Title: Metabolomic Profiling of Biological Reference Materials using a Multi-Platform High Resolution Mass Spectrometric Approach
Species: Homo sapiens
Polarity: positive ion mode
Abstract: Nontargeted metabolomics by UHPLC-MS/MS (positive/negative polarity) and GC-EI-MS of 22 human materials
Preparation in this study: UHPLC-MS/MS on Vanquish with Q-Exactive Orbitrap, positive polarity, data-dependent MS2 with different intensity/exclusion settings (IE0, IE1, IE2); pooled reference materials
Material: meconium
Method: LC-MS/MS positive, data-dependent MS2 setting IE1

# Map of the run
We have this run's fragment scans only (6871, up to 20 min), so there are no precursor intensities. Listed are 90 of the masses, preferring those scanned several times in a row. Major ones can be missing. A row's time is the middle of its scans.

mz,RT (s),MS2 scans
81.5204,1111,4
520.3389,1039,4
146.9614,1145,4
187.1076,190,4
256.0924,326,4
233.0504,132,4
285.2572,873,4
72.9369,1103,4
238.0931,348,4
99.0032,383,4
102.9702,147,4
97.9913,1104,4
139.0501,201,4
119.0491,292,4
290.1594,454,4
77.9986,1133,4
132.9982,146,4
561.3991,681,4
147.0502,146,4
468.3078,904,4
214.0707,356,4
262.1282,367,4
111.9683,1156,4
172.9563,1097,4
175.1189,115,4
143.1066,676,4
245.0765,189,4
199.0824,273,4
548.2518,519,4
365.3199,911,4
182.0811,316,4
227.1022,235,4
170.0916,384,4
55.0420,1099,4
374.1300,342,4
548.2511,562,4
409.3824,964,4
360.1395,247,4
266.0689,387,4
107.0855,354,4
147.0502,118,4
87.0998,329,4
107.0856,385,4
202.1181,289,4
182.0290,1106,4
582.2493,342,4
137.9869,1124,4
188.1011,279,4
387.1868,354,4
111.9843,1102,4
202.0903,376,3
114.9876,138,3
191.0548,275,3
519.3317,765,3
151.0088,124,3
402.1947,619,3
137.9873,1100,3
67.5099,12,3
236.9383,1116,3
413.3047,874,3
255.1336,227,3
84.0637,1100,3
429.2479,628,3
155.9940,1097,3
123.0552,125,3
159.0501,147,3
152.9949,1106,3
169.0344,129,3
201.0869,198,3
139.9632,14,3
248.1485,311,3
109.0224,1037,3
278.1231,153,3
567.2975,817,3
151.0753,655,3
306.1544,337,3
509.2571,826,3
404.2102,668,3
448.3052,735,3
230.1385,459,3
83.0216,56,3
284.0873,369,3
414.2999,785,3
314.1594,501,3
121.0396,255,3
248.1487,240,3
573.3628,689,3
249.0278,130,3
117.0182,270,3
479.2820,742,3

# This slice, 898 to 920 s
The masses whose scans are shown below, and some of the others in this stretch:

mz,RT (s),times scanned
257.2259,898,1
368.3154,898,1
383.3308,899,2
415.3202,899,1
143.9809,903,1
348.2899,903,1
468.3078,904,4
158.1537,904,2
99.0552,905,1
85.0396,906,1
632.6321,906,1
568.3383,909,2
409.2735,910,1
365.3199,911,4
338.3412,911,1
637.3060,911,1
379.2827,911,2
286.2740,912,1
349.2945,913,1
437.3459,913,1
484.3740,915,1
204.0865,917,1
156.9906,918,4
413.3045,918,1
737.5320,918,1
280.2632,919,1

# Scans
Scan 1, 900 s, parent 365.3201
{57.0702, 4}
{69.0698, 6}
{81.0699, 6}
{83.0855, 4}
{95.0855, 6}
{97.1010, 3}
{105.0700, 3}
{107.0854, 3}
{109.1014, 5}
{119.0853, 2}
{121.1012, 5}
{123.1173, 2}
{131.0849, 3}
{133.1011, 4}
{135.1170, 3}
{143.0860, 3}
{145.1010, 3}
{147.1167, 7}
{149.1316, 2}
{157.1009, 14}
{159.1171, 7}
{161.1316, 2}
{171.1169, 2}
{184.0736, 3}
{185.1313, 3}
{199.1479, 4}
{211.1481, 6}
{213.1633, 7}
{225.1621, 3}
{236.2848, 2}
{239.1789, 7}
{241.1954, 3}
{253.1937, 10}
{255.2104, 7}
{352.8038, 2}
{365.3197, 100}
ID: Likely formula C27H44O2 ([M+H-2H2O]+, ion C27H41+).
Chance of each structure for C27H44O2 [M+H-2H2O]+:
- cholesta-5,7-dien-3beta,25-diol, CC(CCCC(C)(C)O)C1CCC2C3=CC=C4CC(O)CCC4(C)C3CCC21C, p=0.12
- CC(CCCC(C)(C)O)C1CCC2C3=CC=C4CCCC(O)C4(C)C3CCC21C, p=0.08
- 25-Hydroxytachysterol 3, CC1=C(C=CC2=CCCC3(C)C2CCC3C(C)CCCC(C)(C)O)CC(O)CC1, p=0.05
- CC(C)CCC(O)C(C)C1CCC2C3=CC=C4CC(O)CCC4(C)C3CCC21C, p=0.04
- CC(C)CCC1OC1(C)C1CCC2C3CC=C4CC(O)CCC4(C)C3CCC21C, p=0.03
- not listed, p=0.68
Annotated peaks:
- 57.0702 = C4H9+
- 69.0698 = C5H9+
- 81.0699 = C6H9+
- 83.0855 = C6H11+
- 95.0855 = C7H11+
- 97.1010 = C7H13+
- 105.0700 = C8H9+
- 107.0854 = C8H11+
- 109.1014 = C8H13+
- 119.0853 = C9H11+
- 121.1012 = C9H13+
- 123.1173 = C9H15+
- 131.0849 = C10H11+
- 133.1011 = C10H13+
- 135.1170 = C10H15+
- 143.0860 = C11H11+
- 145.1010 = C11H13+
- 147.1167 = C11H15+
- 149.1316 = C11H17+
- 157.1009 = C12H13+
- 159.1171 = C12H15+
- 161.1316 = C12H17+
- 171.1169 = C13H15+ (loss of C14H26)
- 199.1479 = C15H19+ (loss of C12H22)
- 211.1481 = C16H19+ (loss of C11H22)
- 213.1633 = C16H21+ (loss of C11H20)
- 239.1789 = C18H23+ (loss of C9H18)
- 241.1954 = C18H25+ (loss of C9H16)
- 255.2104 = C19H27+ (loss of C8H14)
- 365.3197 = C27H41+ (precursor)

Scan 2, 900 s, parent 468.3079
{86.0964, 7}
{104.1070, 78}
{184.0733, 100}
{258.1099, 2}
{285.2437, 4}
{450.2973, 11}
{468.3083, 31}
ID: Lipid: LPC 14:0 (C22H46NO7P, [M+H]+).
Annotated peaks:
- 86.0964 = C5H12N+
- 104.1070 = C5H14NO+
- 184.0733 = C5H15NO4P+
- 450.2973 = C22H45NO6P+ (loss of H2O)
- 468.3083 = C22H47NO7P+ (precursor)

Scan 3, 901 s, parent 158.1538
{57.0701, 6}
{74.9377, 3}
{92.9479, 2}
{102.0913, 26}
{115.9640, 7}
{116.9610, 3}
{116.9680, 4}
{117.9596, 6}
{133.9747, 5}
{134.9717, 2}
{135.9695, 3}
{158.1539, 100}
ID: Likely formula C9H19NO ([M+H]+, ion C9H20NO+).
Chance of each structure for C9H19NO [M+H]+:
- N,N-dibutylformamide, CCCCN(C=O)CCCC, p=0.19
- N-(2-methylpropyl)pentanamide, CCCCC(=O)NCC(C)C, p=0.05
- not listed, p=0.76
Annotated peaks:
- 57.0701 = C4H9+ (loss of C5H11NO)
- 102.0913 = C5H12NO+ (loss of C4H8)
- 158.1539 = C9H20NO+ (precursor)

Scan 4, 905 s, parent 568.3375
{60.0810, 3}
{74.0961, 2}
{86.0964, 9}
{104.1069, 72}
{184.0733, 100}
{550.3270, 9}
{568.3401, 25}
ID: LPC 22:6, C30H50NO7P, [M+H]+; lysophosphatidylcholine by its class-specific fragments. The chain is known only by its carbons and double bonds.
Annotated peaks:
- 86.0964 = C5H12N+
- 104.1069 = C5H14NO+
- 184.0733 = C5H15NO4P+
- 568.3401 = C30H51NO7P+ (precursor)

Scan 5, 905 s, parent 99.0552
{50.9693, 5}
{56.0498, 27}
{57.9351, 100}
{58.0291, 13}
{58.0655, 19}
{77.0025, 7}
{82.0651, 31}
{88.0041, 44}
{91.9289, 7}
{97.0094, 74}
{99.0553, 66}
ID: Likely formula C4H6N2O ([M+H]+, ion C4H7N2O+). Some main peaks are unassigned, so the spectrum may be mixed.

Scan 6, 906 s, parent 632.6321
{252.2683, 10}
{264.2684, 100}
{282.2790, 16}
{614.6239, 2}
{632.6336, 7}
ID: Lipid: Cer 18:1;O2/24:0 (C42H83NO3, [M+H-H2O]+).
Annotated peaks:
- 252.2683 = C17H34N+
- 264.2684 = C18H34N+
- 282.2790 = C18H36NO+
- 632.6336 = C42H82NO2+ (precursor)

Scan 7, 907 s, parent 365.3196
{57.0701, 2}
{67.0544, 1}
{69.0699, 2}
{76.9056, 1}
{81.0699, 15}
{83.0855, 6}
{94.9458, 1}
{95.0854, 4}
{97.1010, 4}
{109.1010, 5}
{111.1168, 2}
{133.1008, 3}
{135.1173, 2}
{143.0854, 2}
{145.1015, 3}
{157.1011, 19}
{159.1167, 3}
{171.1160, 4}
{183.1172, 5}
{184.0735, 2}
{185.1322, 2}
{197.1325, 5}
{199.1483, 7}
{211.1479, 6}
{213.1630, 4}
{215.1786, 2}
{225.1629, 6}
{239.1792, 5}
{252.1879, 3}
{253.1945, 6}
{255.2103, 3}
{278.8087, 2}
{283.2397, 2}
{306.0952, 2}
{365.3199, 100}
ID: The ion is C27H41+. This ion alone may not settle the call.
Annotated peaks:
- 57.0701 = C4H9+
- 67.0544 = C5H7+
- 69.0699 = C5H9+
- 81.0699 = C6H9+
- 83.0855 = C6H11+
- 95.0854 = C7H11+
- 97.1010 = C7H13+
- 109.1010 = C8H13+
- 111.1168 = C8H15+
- 133.1008 = C10H13+
- 135.1173 = C10H15+
- 143.0854 = C11H11+
- 145.1015 = C11H13+
- 157.1011 = C12H13+
- 159.1167 = C12H15+
- 171.1160 = C13H15+ (loss of C14H26)
- 183.1172 = C14H15+ (loss of C13H26)
- 185.1322 = C14H17+ (loss of C13H24)
- 197.1325 = C15H17+ (loss of C12H24)
- 199.1483 = C15H19+ (loss of C12H22)
- 211.1479 = C16H19+ (loss of C11H22)
- 213.1630 = C16H21+ (loss of C11H20)
- 215.1786 = C16H23+ (loss of C11H18)
- 225.1629 = C17H21+ (loss of C10H20)
- 239.1792 = C18H23+ (loss of C9H18)
- 252.1879 = C19H24+•
- 253.1945 = C19H25+ (loss of C8H16)
- 255.2103 = C19H27+ (loss of C8H14)
- 365.3199 = C27H41+ (precursor)

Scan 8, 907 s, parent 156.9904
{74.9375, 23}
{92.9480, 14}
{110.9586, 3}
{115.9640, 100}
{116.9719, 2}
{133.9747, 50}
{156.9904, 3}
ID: Reads as inorganic or metal-containing ion.

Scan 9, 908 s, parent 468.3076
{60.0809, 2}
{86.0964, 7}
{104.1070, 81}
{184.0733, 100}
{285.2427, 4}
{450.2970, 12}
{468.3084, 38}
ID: Lipid: LPC 14:0 (C22H46NO7P, [M+H]+).
Annotated peaks:
- 86.0964 = C5H12N+
- 104.1070 = C5H14NO+
- 184.0733 = C5H15NO4P+
- 450.2970 = C22H45NO6P+ (loss of H2O)
- 468.3084 = C22H47NO7P+ (precursor)

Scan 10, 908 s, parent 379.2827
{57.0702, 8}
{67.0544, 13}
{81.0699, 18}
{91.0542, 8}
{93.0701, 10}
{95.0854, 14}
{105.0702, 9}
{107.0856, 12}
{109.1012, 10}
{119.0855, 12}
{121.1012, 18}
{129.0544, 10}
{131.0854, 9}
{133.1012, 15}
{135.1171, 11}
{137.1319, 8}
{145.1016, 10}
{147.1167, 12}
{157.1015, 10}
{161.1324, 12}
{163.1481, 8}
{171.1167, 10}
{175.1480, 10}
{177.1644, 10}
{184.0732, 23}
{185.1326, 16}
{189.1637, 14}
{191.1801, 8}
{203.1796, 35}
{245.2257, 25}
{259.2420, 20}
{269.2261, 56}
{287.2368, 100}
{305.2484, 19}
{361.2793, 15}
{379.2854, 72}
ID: Likely formula C23H38O4 ([M+H]+, ion C23H39O4+).
Annotated peaks:
- 57.0702 = C4H9+
- 67.0544 = C5H7+
- 81.0699 = C6H9+
- 91.0542 = C7H7+
- 93.0701 = C7H9+
- 95.0854 = C7H11+
- 105.0702 = C8H9+
- 107.0856 = C8H11+
- 109.1012 = C8H13+
- 119.0855 = C9H11+
- 121.1012 = C9H13+
- 129.0544 = C6H9O3+
- 131.0854 = C10H11+
- 133.1012 = C10H13+
- 135.1171 = C10H15+
- 137.1319 = C10H17+
- 145.1016 = C11H13+
- 147.1167 = C11H15+
- 157.1015 = C12H13+
- 161.1324 = C12H17+
- 163.1481 = C12H19+
- 171.1167 = C13H15+
- 175.1480 = C13H19+
- 177.1644 = C13H21+
- 185.1326 = C14H17+
- 189.1637 = C14H21+ (loss of C9H18O4)
- 191.1801 = C14H23+ (loss of C9H16O4)
- 203.1796 = C15H23+ (loss of C8H16O4)
- 245.2257 = C18H29+ (loss of C5H10O4)
- 259.2420 = C19H31+ (loss of C4H8O4)
- 269.2261 = C20H29+
- 287.2368 = C20H31O+ (loss of C3H8O3)
- 305.2484 = C20H33O2+ (loss of C3H6O2)
- 379.2854 = C23H39O4+ (precursor)

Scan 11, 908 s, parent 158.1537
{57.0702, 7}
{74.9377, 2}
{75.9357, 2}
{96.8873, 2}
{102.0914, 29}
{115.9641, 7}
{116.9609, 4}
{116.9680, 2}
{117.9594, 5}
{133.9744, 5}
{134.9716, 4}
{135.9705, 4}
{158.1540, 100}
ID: Likely formula C9H19NO ([M+H]+, ion C9H20NO+).
Chance of each structure for C9H19NO [M+H]+:
- N,N-dibutylformamide, CCCCN(C=O)CCCC, p=0.10
- N-(2-methylpropyl)pentanamide, CCCCC(=O)NCC(C)C, p=0.05
- not listed, p=0.85
Annotated peaks:
- 57.0702 = C4H9+ (loss of C5H11NO)
- 102.0914 = C5H12NO+ (loss of C4H8)
- 158.1540 = C9H20NO+ (precursor)

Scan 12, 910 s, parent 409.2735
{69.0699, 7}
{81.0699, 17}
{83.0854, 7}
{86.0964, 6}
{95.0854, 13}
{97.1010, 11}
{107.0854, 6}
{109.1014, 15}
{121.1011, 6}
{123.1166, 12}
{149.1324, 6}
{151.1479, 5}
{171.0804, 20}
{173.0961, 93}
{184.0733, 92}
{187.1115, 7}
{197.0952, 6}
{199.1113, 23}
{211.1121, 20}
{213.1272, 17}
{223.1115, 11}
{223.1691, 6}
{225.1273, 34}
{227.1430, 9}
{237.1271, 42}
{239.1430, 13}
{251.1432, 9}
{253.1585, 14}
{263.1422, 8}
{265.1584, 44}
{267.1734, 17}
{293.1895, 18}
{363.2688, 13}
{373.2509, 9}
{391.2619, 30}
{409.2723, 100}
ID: Neutral losses: CH2O2 to 363.2688. By mass alone: 151.1479 C11H19+, 149.1324 C11H17+, 123.1166 C9H15+, 121.1011 C9H13+, 109.1014 C8H13+, 107.0854 C8H11+, 97.1010 C7H13+, 95.0854 C7H11+, 86.0964 C5H12N+, 83.0854 C6H11+, 81.0699 C6H9+, 69.0699 C5H9+. No confident formula. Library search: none.

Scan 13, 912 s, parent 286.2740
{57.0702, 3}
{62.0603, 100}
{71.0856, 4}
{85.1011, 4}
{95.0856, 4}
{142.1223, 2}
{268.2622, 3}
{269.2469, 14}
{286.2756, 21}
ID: Neutral formula C17H35NO2 ([M+H]+); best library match Pentadecanoyl Ethanolamide, SMILES CCCCCCCCCCCCCCC(=O)NCCO. Chain, branch and double-bond positions are not determined.
Annotated peaks:
- 57.0702 = C4H9+
- 62.0603 = C2H8NO+
- 71.0856 = C5H11+
- 85.1011 = C6H13+
- 95.0856 = C7H11+
- 269.2469 = C17H33O2+ (loss of NH3)
- 286.2756 = C17H36NO2+ (precursor)

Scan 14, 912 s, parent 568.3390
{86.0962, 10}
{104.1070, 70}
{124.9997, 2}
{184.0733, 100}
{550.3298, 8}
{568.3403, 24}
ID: [M+H]+ of LPC 22:6, C30H50NO7P (rule-based lipid annotation).
Annotated peaks:
- 86.0962 = C5H12N+
- 104.1070 = C5H14NO+
- 184.0733 = C5H15NO4P+
- 550.3298 = C30H49NO6P+ (loss of H2O)
- 568.3403 = C30H51NO7P+ (precursor)

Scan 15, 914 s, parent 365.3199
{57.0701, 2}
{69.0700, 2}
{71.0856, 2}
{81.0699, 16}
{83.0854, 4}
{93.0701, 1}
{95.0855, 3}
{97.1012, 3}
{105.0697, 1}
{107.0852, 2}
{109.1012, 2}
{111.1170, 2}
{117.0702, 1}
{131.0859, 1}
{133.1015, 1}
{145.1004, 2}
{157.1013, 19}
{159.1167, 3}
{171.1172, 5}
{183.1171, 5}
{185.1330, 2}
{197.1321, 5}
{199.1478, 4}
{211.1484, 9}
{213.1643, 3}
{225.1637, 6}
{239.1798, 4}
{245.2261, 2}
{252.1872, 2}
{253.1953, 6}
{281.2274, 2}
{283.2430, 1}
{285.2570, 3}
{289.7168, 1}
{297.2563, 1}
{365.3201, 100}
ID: Best ion formula, uncertain: C27H41+. May be an in-source fragment.
Annotated peaks:
- 57.0701 = C4H9+
- 69.0700 = C5H9+
- 71.0856 = C5H11+
- 81.0699 = C6H9+
- 83.0854 = C6H11+
- 93.0701 = C7H9+
- 95.0855 = C7H11+
- 97.1012 = C7H13+
- 105.0697 = C8H9+
- 107.0852 = C8H11+
- 109.1012 = C8H13+
- 111.1170 = C8H15+
- 117.0702 = C9H9+
- 131.0859 = C10H11+
- 133.1015 = C10H13+
- 145.1004 = C11H13+
- 157.1013 = C12H13+
- 159.1167 = C12H15+
- 171.1172 = C13H15+ (loss of C14H26)
- 183.1171 = C14H15+ (loss of C13H26)
- 185.1330 = C14H17+ (loss of C13H24)
- 197.1321 = C15H17+ (loss of C12H24)
- 199.1478 = C15H19+ (loss of C12H22)
- 211.1484 = C16H19+ (loss of C11H22)
- 213.1643 = C16H21+ (loss of C11H20)
- 225.1637 = C17H21+ (loss of C10H20)
- 239.1798 = C18H23+ (loss of C9H18)
- 245.2261 = C18H29+ (loss of C9H12)
- 253.1953 = C19H25+ (loss of C8H16)
- 283.2430 = C21H31+ (loss of C6H10)
- 285.2570 = C21H33+ (loss of C6H8)
- 365.3201 = C27H41+ (precursor)

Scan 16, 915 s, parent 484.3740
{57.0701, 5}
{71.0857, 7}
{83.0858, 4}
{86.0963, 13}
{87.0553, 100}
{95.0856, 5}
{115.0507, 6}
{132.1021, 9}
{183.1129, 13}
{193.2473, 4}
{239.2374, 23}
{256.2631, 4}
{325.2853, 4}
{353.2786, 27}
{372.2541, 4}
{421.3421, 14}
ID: Likely formula C26H49N3O5 ([M+H]+, ion C26H50N3O5+).
Chance of each structure for C26H49N3O5 [M+H]+:
- CCCCCCCCCCCCCCCC(=O)NC(CC(N)=O)C(=O)NC(CC(C)C)C(=O)O (in silico), p=0.09
- CC(C)CCCCCCCCCCCCC(=O)NC(CC(N)=O)C(=O)NC(CC(C)C)C(=O)O (in silico), p=0.03
- CCCCCCCCCCCCCCCC(=O)NC(CC(N)=O)C(=O)NC(C(=O)O)C(C)CC (in silico), p=0.03
- not listed, p=0.85
Annotated peaks:
- 57.0701 = C4H9+
- 71.0857 = C5H11+
- 83.0858 = C6H11+
- 86.0963 = C5H12N+
- 87.0553 = C3H7N2O+
- 95.0856 = C7H11+
- 115.0507 = C4H7N2O2+
- 132.1021 = C6H14NO2+
- 183.1129 = C9H15N2O2+
- 239.2374 = C16H31O+
- 325.2853 = C19H37N2O2+ (loss of C7H13NO3)
- 353.2786 = C20H37N2O3+ (loss of C6H13NO2)
- 421.3421 = C25H45N2O3+ (loss of CH5NO2)

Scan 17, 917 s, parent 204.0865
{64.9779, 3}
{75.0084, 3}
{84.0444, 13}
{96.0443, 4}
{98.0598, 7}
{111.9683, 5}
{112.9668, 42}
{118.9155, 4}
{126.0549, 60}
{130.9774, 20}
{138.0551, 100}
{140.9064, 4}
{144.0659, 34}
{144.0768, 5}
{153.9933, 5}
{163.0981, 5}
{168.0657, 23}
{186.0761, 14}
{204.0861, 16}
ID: Likely N-acetylglucosamine, CC(=O)NC1C(O)OC(CO)C(O)C1O or a close isomer (C8H15NO6, [M+H-H2O]+). Likely class: Organooxygen compounds.
Chance of each structure for C8H15NO6 [M+H-H2O]+:
- N-acetylglucosamine, CC(=O)NC1C(O)OC(CO)C(O)C1O, p=0.22
- N-Acetyl-D-Mannosamine, CC(=O)NC(C=O)C(O)C(O)C(O)CO, p=0.05
- not listed, p=0.73
Annotated peaks:
- 84.0444 = C4H6NO+ (loss of C4H8O4)
- 96.0443 = C5H6NO+ (loss of C3H8O4)
- 98.0598 = C5H8NO+ (loss of C3H6O4)
- 126.0549 = C6H8NO2+ (loss of C2H6O3)
- 138.0551 = C7H8NO2+
- 144.0659 = C6H10NO3+ (loss of C2H4O2)
- 168.0657 = C8H10NO3+ (loss of 2 H2O)
- 186.0761 = C8H12NO4+ (loss of H2O)
- 204.0861 = C8H14NO5+ (precursor)

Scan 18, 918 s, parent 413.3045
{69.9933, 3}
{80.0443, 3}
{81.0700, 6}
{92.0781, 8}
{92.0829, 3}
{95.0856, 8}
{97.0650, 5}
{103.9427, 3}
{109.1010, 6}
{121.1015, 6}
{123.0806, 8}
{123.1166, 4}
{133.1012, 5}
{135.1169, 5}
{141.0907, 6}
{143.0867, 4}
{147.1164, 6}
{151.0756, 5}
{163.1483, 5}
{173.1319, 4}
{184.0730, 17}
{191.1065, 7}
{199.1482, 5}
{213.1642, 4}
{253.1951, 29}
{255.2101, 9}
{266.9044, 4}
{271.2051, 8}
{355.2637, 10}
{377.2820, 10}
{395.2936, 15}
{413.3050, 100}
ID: Neutral losses: H2O to 395.2936. By mass alone: 173.1319 C13H17+, 163.1483 C12H19+, 151.0756 C9H11O2+, 147.1164 C11H15+, 141.0907 C8H13O2+, 135.1169 C10H15+, 133.1012 C10H13+, 123.1166 C9H15+, 123.0806 C8H11O+, 121.1015 C9H13+, 109.1010 C8H13+, 97.0650 C6H9O+, 95.0856 C7H11+, 81.0700 C6H9+. No confident formula. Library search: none.

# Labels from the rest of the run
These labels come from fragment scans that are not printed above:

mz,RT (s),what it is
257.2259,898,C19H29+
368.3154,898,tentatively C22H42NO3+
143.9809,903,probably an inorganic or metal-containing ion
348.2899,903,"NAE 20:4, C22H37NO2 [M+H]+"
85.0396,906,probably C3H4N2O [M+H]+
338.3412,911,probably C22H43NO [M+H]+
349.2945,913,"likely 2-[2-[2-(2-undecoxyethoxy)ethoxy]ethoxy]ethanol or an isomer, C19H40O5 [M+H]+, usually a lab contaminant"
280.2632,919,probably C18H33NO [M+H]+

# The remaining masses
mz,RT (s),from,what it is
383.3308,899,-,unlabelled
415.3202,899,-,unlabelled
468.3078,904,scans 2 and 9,"LPC 14:0, C22H46NO7P [M+H]+"
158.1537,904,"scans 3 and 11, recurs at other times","probably C9H19NO [M+H]+ (perhaps background, or a peak's tail)"
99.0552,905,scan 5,probably C4H6N2O [M+H]+ (the spectrum may be mixed)
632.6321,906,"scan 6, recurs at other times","Cer 18:1;O2/24:0, C42H83NO3 [M+H-H2O]+ (perhaps background, or a peak's tail)"
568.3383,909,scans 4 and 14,"LPC 22:6, C30H50NO7P [M+H]+"
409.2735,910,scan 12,unlabelled
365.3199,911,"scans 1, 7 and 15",probably C27H44O2 [M+H-2H2O]+
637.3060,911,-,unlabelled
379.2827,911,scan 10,probably C23H38O4 [M+H]+
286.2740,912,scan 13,"putatively Pentadecanoyl Ethanolamide or an isomer, C17H35NO2 [M+H]+"
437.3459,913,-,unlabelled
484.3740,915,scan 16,probably C26H49N3O5 [M+H]+
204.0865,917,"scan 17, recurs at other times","likely N-acetylglucosamine or an isomer, C8H15NO6 [M+H-H2O]+ (perhaps background, or a peak's tail)"
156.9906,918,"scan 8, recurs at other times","probably an inorganic or metal-containing ion (perhaps background, or a peak's tail)"
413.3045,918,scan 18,unlabelled
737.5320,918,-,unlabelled